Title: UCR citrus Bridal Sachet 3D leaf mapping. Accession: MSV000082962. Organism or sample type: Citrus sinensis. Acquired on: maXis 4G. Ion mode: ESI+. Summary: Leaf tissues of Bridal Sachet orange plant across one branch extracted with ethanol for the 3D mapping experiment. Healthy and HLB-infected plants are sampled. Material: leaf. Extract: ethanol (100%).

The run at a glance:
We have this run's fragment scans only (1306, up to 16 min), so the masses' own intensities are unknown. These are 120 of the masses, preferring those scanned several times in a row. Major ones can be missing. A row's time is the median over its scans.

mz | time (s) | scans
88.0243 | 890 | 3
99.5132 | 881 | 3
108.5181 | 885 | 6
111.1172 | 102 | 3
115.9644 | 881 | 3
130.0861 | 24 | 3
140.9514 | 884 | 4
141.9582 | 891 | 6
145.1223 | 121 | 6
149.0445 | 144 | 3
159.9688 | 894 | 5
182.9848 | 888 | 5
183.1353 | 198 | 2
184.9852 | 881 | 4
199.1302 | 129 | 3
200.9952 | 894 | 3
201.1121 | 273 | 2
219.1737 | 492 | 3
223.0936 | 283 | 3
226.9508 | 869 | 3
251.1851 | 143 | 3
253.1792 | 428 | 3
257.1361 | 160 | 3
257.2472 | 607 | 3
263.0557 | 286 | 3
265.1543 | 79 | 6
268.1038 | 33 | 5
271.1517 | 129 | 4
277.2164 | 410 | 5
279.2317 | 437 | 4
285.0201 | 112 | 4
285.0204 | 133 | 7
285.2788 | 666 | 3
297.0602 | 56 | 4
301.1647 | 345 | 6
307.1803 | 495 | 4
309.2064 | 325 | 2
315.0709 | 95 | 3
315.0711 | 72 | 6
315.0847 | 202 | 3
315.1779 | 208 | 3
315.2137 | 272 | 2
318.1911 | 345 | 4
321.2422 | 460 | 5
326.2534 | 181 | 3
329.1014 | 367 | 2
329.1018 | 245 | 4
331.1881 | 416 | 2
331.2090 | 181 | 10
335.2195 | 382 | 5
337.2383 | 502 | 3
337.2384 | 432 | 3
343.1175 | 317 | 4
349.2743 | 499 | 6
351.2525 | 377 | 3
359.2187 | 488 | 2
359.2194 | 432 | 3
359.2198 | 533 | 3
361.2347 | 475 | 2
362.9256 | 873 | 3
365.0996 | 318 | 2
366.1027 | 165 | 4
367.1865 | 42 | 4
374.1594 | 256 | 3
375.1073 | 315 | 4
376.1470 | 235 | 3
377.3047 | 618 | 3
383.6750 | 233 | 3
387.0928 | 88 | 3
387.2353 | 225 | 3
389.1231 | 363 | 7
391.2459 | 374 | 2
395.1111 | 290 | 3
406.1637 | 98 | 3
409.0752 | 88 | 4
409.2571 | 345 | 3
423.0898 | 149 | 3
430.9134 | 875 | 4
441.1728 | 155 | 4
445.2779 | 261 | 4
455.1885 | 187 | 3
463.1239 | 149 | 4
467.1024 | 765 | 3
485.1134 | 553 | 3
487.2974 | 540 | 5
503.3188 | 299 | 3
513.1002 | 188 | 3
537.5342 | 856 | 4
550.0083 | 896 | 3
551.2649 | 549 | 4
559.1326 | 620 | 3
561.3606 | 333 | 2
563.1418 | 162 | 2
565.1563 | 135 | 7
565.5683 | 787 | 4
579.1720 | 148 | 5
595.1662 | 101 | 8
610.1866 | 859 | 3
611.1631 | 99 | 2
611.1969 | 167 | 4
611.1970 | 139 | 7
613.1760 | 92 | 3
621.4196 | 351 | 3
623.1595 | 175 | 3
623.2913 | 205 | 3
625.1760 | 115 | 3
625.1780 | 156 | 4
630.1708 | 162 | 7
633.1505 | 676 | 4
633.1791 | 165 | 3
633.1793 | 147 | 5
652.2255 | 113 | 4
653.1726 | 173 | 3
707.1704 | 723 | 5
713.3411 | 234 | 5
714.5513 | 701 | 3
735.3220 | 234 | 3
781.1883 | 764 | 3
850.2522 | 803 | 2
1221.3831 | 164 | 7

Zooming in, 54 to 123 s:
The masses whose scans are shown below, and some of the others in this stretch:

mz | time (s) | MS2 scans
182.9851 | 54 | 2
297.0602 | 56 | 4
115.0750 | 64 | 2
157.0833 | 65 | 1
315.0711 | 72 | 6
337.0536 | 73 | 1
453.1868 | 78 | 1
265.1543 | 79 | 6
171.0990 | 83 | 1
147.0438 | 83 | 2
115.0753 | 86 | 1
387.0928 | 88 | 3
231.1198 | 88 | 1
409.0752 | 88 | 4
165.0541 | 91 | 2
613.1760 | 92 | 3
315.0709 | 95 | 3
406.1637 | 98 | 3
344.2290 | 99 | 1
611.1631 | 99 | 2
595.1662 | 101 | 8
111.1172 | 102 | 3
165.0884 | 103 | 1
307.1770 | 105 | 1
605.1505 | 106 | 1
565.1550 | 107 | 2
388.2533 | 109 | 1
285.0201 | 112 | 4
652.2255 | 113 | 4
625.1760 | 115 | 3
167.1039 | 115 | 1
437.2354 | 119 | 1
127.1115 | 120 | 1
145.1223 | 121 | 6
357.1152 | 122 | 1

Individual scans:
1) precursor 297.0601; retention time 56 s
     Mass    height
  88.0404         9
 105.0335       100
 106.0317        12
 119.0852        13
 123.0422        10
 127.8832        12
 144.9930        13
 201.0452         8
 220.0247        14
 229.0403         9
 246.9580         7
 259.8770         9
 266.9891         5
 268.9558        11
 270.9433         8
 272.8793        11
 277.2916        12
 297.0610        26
C13H13O8+; most likely C13H12O8 as [M+H]+. No structure assigned. A better scan would help confirm this. Confidence 0.72.
Chance of each structure for C13H12O8 [M+H]+: 2-(2-benzoyloxy-2-oxoethyl)-2-hydroxybutanedioic acid, O=C(O)CC(O)(CC(=O)OC(=O)c1ccccc1)C(=O)O 0.08 | 2-benzoyloxypropane-1,2,3-tricarboxylic acid, O=C(O)CC(CC(=O)O)(OC(=O)c1ccccc1)C(=O)O 0.05 | something else 0.87
Fragment ions: 105.0335: C7H5O+ | 119.0852: C9H11+ | 123.0422: C7H7O2+ | 297.0610: C13H13O8+ (precursor)

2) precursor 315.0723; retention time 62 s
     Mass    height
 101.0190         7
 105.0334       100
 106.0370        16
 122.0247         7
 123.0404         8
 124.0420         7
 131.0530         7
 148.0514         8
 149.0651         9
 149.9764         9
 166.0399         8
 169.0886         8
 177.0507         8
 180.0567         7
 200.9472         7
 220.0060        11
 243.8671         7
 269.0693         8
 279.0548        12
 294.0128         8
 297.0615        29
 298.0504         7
Best ion formula, uncertain: C13H15O9+. A better scan would help confirm this. Confidence 0.79.
Fragment ions: 105.0334: C7H5O+ | 297.0615: C13H13O8+ loss of H2O

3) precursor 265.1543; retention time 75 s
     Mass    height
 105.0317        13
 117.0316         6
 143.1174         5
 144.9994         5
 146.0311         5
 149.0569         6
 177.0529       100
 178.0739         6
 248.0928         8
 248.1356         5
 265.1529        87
C14H21N2O3+; most likely C14H20N2O3 as [M+H]+. No structure assigned. Confidence 0.83.
Chance of each structure for C14H20N2O3 [M+H]+: Feruloylputrescine, COc1cc(C=CC(=O)NCCCCN)ccc1O 0.17 | COc1ccc(C=CC(=O)NCCCCN)cc1O 0.13 | something else 0.70
Fragment ions: 105.0317: C7H5O+ | 117.0316: C8H5O+ | 143.1174: C7H15N2O+ | 177.0529: C10H9O3+ loss of C4H12N2 | 265.1529: C14H21N2O3+ (precursor)

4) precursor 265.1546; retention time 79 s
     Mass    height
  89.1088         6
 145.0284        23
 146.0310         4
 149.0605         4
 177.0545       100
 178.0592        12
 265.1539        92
[M+H]+ of C14H20N2O3; a weak lead is Feruloylputrescine, COc1cc(C=CC(=O)NCCCCN)ccc1O or something close to it. A better scan would help confirm this. Confidence 0.54.
Chance of each structure for C14H20N2O3 [M+H]+: Feruloylputrescine, COc1cc(C=CC(=O)NCCCCN)ccc1O 0.34 | COc1ccc(C=CC(=O)NCCCCN)cc1O 0.05 | something else 0.61
Fragment ions: 145.0284: C9H5O2+ | 149.0605: C9H9O2+ | 177.0545: C10H9O3+ loss of C4H12N2 | 265.1539: C14H21N2O3+ (precursor)

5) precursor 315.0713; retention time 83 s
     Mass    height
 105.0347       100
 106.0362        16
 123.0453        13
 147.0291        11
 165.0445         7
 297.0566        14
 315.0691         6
Composition C13H15O9+; not identified further. This ion alone may not settle the call.

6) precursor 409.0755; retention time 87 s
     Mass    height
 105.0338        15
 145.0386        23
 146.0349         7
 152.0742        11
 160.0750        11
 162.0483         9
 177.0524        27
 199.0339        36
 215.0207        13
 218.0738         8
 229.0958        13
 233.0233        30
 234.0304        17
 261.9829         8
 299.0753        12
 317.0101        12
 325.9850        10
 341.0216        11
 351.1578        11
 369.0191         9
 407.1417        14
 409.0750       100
Likely O-Feruloylgalactaric acid, COc1cc(C=CC(=O)OC(C(=O)O)C(O)C(O)C(O)C(=O)O)ccc1O (C16H18O11, [M+Na]+). Confidence 0.80. Likely class: Organooxygen compounds. A better scan would help confirm this.
Chance of each structure for C16H18O11 [M+Na]+: O-Feruloylgalactaric acid, COc1cc(C=CC(=O)OC(C(=O)O)C(O)C(O)C(O)C(=O)O)ccc1O 0.80 | something else 0.20
Fragment ions: 105.0338: C7H5O+ | 199.0339: C10H8NaO3+ | 409.0750: C16H18NaO11+ (precursor)

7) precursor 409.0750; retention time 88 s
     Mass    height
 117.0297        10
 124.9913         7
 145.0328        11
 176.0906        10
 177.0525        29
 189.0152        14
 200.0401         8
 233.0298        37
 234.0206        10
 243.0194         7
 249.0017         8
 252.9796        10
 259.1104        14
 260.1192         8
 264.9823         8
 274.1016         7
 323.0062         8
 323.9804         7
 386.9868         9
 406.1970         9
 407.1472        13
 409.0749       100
Composition C16H18NaO11+; not identified further. A better scan would help confirm this.

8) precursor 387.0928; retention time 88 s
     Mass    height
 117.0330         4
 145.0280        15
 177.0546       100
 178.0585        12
Appears at about the same time as scan 6, and the two masses fit one molecule, C16H18O11, as [M+Na]+ there and [M+H]+ here. The ion is then C16H19O11+.
Chance of each structure for C16H18O11 [M+H]+: O-Feruloylgalactaric acid, COc1cc(C=CC(=O)OC(C(=O)O)C(O)C(O)C(O)C(=O)O)ccc1O 0.26 | something else 0.74
Fragment ions: 117.0330: C8H5O+ | 145.0280: C9H5O2+ | 177.0546: C10H9O3+

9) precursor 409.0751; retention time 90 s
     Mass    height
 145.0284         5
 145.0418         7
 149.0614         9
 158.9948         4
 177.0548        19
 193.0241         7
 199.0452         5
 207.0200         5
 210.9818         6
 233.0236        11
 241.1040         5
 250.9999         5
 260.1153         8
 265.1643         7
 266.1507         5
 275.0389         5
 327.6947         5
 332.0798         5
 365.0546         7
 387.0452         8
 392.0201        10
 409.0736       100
Best ion formula, uncertain: C16H18NaO11+. A better scan would help confirm this.

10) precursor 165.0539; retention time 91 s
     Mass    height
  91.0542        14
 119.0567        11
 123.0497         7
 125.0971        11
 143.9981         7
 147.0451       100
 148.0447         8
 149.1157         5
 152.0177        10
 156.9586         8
Composition C9H9O3+; not identified further. A better scan would help confirm this.

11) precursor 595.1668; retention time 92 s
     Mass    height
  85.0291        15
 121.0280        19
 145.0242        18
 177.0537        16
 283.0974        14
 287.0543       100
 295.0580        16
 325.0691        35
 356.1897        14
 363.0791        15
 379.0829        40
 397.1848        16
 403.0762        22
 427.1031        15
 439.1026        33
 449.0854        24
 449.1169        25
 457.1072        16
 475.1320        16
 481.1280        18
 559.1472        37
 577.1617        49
Best ion formula, uncertain: C27H31O15+. Confidence 0.84. Likely class: Flavonoids.
Fragment ions: 85.0291: C4H5O2+ | 121.0280: C7H5O2+ | 177.0537: C10H9O3+ | 283.0974: C17H15O4+ | 287.0543: C15H11O6+ | 295.0580: C17H11O5+ | 325.0691: C18H13O6+ | 363.0791: C10H19O14+ | 379.0829: C14H19O12+ | 439.1026: C16H23O14+ | 449.0854: C24H17O9+ | 457.1072: C23H21O10+ | 481.1280: C22H25O12+ | 559.1472: C27H27O13+ loss of 2 H2O

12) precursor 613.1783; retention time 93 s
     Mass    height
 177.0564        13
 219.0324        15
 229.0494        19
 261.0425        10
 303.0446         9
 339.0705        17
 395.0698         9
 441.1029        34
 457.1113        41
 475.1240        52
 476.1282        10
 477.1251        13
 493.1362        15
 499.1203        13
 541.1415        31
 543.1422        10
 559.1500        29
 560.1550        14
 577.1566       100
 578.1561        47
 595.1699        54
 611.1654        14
Best ion formula, uncertain: C27H33O16+. Confidence 0.56.
Fragment ions: 229.0494: C13H9O4+ | 261.0425: C6H13O11+ | 339.0705: C15H15O9+ | 441.1029: C19H21O12+ | 477.1251: C19H25O14+ | 493.1362: C23H25O12+ | 499.1203: C25H23O11+ | 577.1566: C27H29O14+ loss of 2 H2O

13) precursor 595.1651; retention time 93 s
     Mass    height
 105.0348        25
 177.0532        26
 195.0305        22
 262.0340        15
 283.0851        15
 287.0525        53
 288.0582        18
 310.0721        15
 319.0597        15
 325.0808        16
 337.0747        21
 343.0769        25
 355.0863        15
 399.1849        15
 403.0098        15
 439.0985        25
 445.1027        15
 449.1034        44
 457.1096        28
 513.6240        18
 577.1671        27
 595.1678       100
Best ion formula, uncertain: C27H31O15+. Confidence 0.84.
Fragment ions: 177.0532: C10H9O3+ | 287.0525: C15H11O6+ | 319.0597: C19H11O5+ | 337.0747: C12H17O11+ | 343.0769: C18H15O7+ | 355.0863: C12H19O12+ | 403.0098: C14H11O14+ | 449.1034: C21H21O11+ | 457.1096: C23H21O10+ | 595.1678: C27H31O15+ (precursor)

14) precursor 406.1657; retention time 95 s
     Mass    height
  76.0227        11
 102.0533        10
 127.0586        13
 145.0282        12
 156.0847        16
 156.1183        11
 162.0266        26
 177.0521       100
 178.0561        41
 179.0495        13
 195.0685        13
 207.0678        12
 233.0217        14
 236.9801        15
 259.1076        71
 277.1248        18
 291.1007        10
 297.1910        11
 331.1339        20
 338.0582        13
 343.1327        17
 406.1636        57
Best ion formula, uncertain: C24H24NO5+. A better scan would help confirm this. Much of the strong signal is not assigned to this ion.

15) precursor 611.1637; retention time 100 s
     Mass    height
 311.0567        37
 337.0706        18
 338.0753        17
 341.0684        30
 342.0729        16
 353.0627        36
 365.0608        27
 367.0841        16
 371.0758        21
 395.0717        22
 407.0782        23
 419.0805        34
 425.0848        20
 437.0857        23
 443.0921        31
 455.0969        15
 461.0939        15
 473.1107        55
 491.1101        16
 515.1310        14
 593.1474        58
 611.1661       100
Precursor loses H2O to 593.1474. Formula: undetermined. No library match.

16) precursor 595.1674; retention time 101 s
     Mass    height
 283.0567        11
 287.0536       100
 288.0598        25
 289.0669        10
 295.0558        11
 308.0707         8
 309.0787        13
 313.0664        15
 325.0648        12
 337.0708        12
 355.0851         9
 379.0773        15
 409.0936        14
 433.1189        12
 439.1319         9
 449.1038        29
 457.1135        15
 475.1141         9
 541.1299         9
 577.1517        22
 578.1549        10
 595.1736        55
Precursor loses H2O to 577.1517. Formula: undetermined. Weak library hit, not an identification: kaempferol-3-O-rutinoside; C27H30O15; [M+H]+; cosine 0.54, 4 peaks.

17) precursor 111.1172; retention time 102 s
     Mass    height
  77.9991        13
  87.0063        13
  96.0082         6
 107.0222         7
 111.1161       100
Best ion formula, uncertain: C8H15+. A better scan would help confirm this.

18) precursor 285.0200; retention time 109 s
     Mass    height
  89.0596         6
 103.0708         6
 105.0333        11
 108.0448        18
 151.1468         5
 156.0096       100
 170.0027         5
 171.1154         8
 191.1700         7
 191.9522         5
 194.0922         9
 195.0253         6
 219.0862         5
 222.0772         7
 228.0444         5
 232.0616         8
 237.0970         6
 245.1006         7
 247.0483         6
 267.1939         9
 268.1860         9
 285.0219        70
Tentatively Sulfaclozine, Nc1ccc(S(=O)(=O)Nc2cncc(Cl)n2)cc1 (C10H9ClN4O2S, [M+H]+). Confidence 0.56. Likely class: Benzene and substituted derivatives.
Chance of each structure for C10H9ClN4O2S [M+H]+: Sulfaclozine, Nc1ccc(S(=O)(=O)Nc2cncc(Cl)n2)cc1 0.56 | Sulfachloropyridazine, Nc1ccc(S(=O)(=O)Nc2ccc(Cl)nn2)cc1 0.26 | something else 0.18
Fragment ions: 105.0333: C7H5O+ | 108.0448: C6H6NO+ | 285.0219: C10H10ClN4O2S+ (precursor)

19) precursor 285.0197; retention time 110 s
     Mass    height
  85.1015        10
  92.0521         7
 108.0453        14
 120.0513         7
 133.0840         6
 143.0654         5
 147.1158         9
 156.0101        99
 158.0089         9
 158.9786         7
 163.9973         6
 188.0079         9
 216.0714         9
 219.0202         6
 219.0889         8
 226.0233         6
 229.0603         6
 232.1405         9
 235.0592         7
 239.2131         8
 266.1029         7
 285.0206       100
Tentatively Sulfachloropyridazine, Nc1ccc(S(=O)(=O)Nc2ccc(Cl)nn2)cc1 (C10H9ClN4O2S, [M+H]+). Confidence 0.56. Likely class: Benzene and substituted derivatives.
Chance of each structure for C10H9ClN4O2S [M+H]+: Sulfachloropyridazine, Nc1ccc(S(=O)(=O)Nc2ccc(Cl)nn2)cc1 0.56 | Sulfaclozine, Nc1ccc(S(=O)(=O)Nc2cncc(Cl)n2)cc1 0.35 | something else 0.09
Fragment ions: 108.0453: C6H6NO+ | 156.0101: C6H6NO2S+ | 158.9786: C5H4ClN2S+ | 219.0202: C10H7N2O2S+ loss of H3ClN2 | 285.0206: C10H10ClN4O2S+ (precursor)

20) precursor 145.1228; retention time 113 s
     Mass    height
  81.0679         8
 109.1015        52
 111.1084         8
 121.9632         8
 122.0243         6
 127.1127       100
C8H17O2+; most likely C8H16O2 as [M+H]+. No structure assigned. A better scan would help confirm this. Confidence 0.91.
Fragment ions: 109.1015: C8H13+ loss of 2 H2O | 127.1127: C8H15O+ loss of H2O

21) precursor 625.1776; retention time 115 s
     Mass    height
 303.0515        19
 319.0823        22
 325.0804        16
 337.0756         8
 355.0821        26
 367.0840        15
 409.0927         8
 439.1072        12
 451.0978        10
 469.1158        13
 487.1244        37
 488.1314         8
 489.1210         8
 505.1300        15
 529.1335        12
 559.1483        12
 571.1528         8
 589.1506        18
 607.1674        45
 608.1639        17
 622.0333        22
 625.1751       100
Composition C28H33O16+; not identified further. A better scan would help confirm this. Confidence 0.97.
Fragment ions: 303.0515: C15H11O7+ | 319.0823: C16H15O7+ | 337.0756: C12H17O11+ | 355.0821: C19H15O7+ | 367.0840: C13H19O12+ | 409.0927: C15H21O13+ | 439.1072: C16H23O14+ | 469.1158: C17H25O15+ | 489.1210: C20H25O14+ | 505.1300: C24H25O12+ | 529.1335: C26H25O12+ | 589.1506: C28H29O14+ loss of 2 H2O | 607.1674: C28H31O15+ loss of H2O | 625.1751: C28H33O16+ (precursor)

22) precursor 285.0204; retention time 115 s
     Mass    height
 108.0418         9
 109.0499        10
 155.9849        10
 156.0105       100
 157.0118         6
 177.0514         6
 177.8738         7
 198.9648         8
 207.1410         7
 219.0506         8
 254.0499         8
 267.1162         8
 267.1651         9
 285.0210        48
[M+H]+ of C10H9ClN4O2S; a weak lead is Sulfachloropyridazine, Nc1ccc(S(=O)(=O)Nc2ccc(Cl)nn2)cc1 or something close to it. Confidence 0.67. Likely class: Benzene and substituted derivatives.
Fragment ions: 109.0499: C4H5N4+ | 156.0105: C6H6NO2S+ | 285.0210: C10H10ClN4O2S+ (precursor)

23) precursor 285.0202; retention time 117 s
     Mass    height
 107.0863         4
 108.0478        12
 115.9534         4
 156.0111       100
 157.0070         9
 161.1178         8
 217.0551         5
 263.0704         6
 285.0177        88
Tentatively Sulfachloropyridazine, Nc1ccc(S(=O)(=O)Nc2ccc(Cl)nn2)cc1 (C10H9ClN4O2S, [M+H]+). Confidence 0.61.
Chance of each structure for C10H9ClN4O2S [M+H]+: Sulfachloropyridazine, Nc1ccc(S(=O)(=O)Nc2ccc(Cl)nn2)cc1 0.61 | something else 0.39
Fragment ions: 156.0111: C6H6NO2S+ | 217.0551: C10H9N4S+ loss of HClO2 | 285.0177: C10H10ClN4O2S+ (precursor)

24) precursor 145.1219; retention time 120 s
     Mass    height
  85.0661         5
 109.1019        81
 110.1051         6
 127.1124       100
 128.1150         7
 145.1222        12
C8H17O2+; most likely C8H16O2 as [M+H]+. No structure assigned. Confidence 0.86.
Chance of each structure for C8H16O2 [M+H]+: Tetrahydro-2,5-dimethyl-2H-pyranmethanol, CC1CCC(C)(CO)OC1 0.13 | something else 0.87
Fragment ions: 109.1019: C8H13+ loss of 2 H2O | 127.1124: C8H15O+ loss of H2O | 145.1222: C8H17O2+ (precursor)

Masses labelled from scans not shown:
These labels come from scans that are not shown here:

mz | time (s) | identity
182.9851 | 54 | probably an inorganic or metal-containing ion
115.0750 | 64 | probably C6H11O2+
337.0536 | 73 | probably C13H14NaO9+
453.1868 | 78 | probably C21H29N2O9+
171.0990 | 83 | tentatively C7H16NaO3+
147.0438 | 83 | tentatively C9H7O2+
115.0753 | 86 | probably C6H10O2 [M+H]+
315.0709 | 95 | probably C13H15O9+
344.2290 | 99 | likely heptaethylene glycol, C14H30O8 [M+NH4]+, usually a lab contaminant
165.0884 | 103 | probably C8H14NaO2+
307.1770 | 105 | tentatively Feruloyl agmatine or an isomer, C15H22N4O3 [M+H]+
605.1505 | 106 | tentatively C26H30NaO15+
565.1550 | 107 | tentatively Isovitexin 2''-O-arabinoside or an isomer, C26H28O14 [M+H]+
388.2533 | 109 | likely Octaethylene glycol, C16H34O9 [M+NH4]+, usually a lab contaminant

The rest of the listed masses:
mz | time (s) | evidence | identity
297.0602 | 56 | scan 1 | probably C13H12O8 [M+H]+
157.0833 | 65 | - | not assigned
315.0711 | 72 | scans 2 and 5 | tentatively C13H15O9+
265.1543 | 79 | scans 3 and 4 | tentatively Feruloylputrescine or an isomer, C14H20N2O3 [M+H]+
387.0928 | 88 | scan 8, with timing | probably [M+H]+ of the molecule that gives 409.0752 (likely O-Feruloylgalactaric acid)
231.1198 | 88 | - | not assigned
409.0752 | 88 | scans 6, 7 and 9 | likely O-Feruloylgalactaric acid, C16H18O11 [M+Na]+
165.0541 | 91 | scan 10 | probably C9H9O3+
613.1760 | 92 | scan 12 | tentatively C27H33O16+
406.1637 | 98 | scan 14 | tentatively C24H24NO5+ (the spectrum may be mixed)
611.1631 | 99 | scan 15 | not assigned
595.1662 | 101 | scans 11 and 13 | tentatively C27H31O15+
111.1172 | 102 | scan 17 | tentatively C8H15+
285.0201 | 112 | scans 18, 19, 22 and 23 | tentatively Sulfaclozine, C10H9ClN4O2S [M+H]+, often an added standard
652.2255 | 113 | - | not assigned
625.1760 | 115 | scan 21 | probably C28H33O16+
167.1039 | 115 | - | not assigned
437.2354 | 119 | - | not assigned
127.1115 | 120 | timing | probably [M+H-H2O]+ of the molecule that gives 145.1223 (C8H16O2)
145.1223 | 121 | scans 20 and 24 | probably C8H16O2 [M+H]+
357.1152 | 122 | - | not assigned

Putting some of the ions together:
- At 88 s, 2 masses probably come from one molecule, likely O-Feruloylgalactaric acid (C16H18O11): 409.0752 [M+Na]+ and 387.0928 [M+H]+.
- At 121 s, 2 masses probably come from one molecule, C8H16O2: 145.1223 [M+H]+ and 127.1115 [M+H-H2O]+.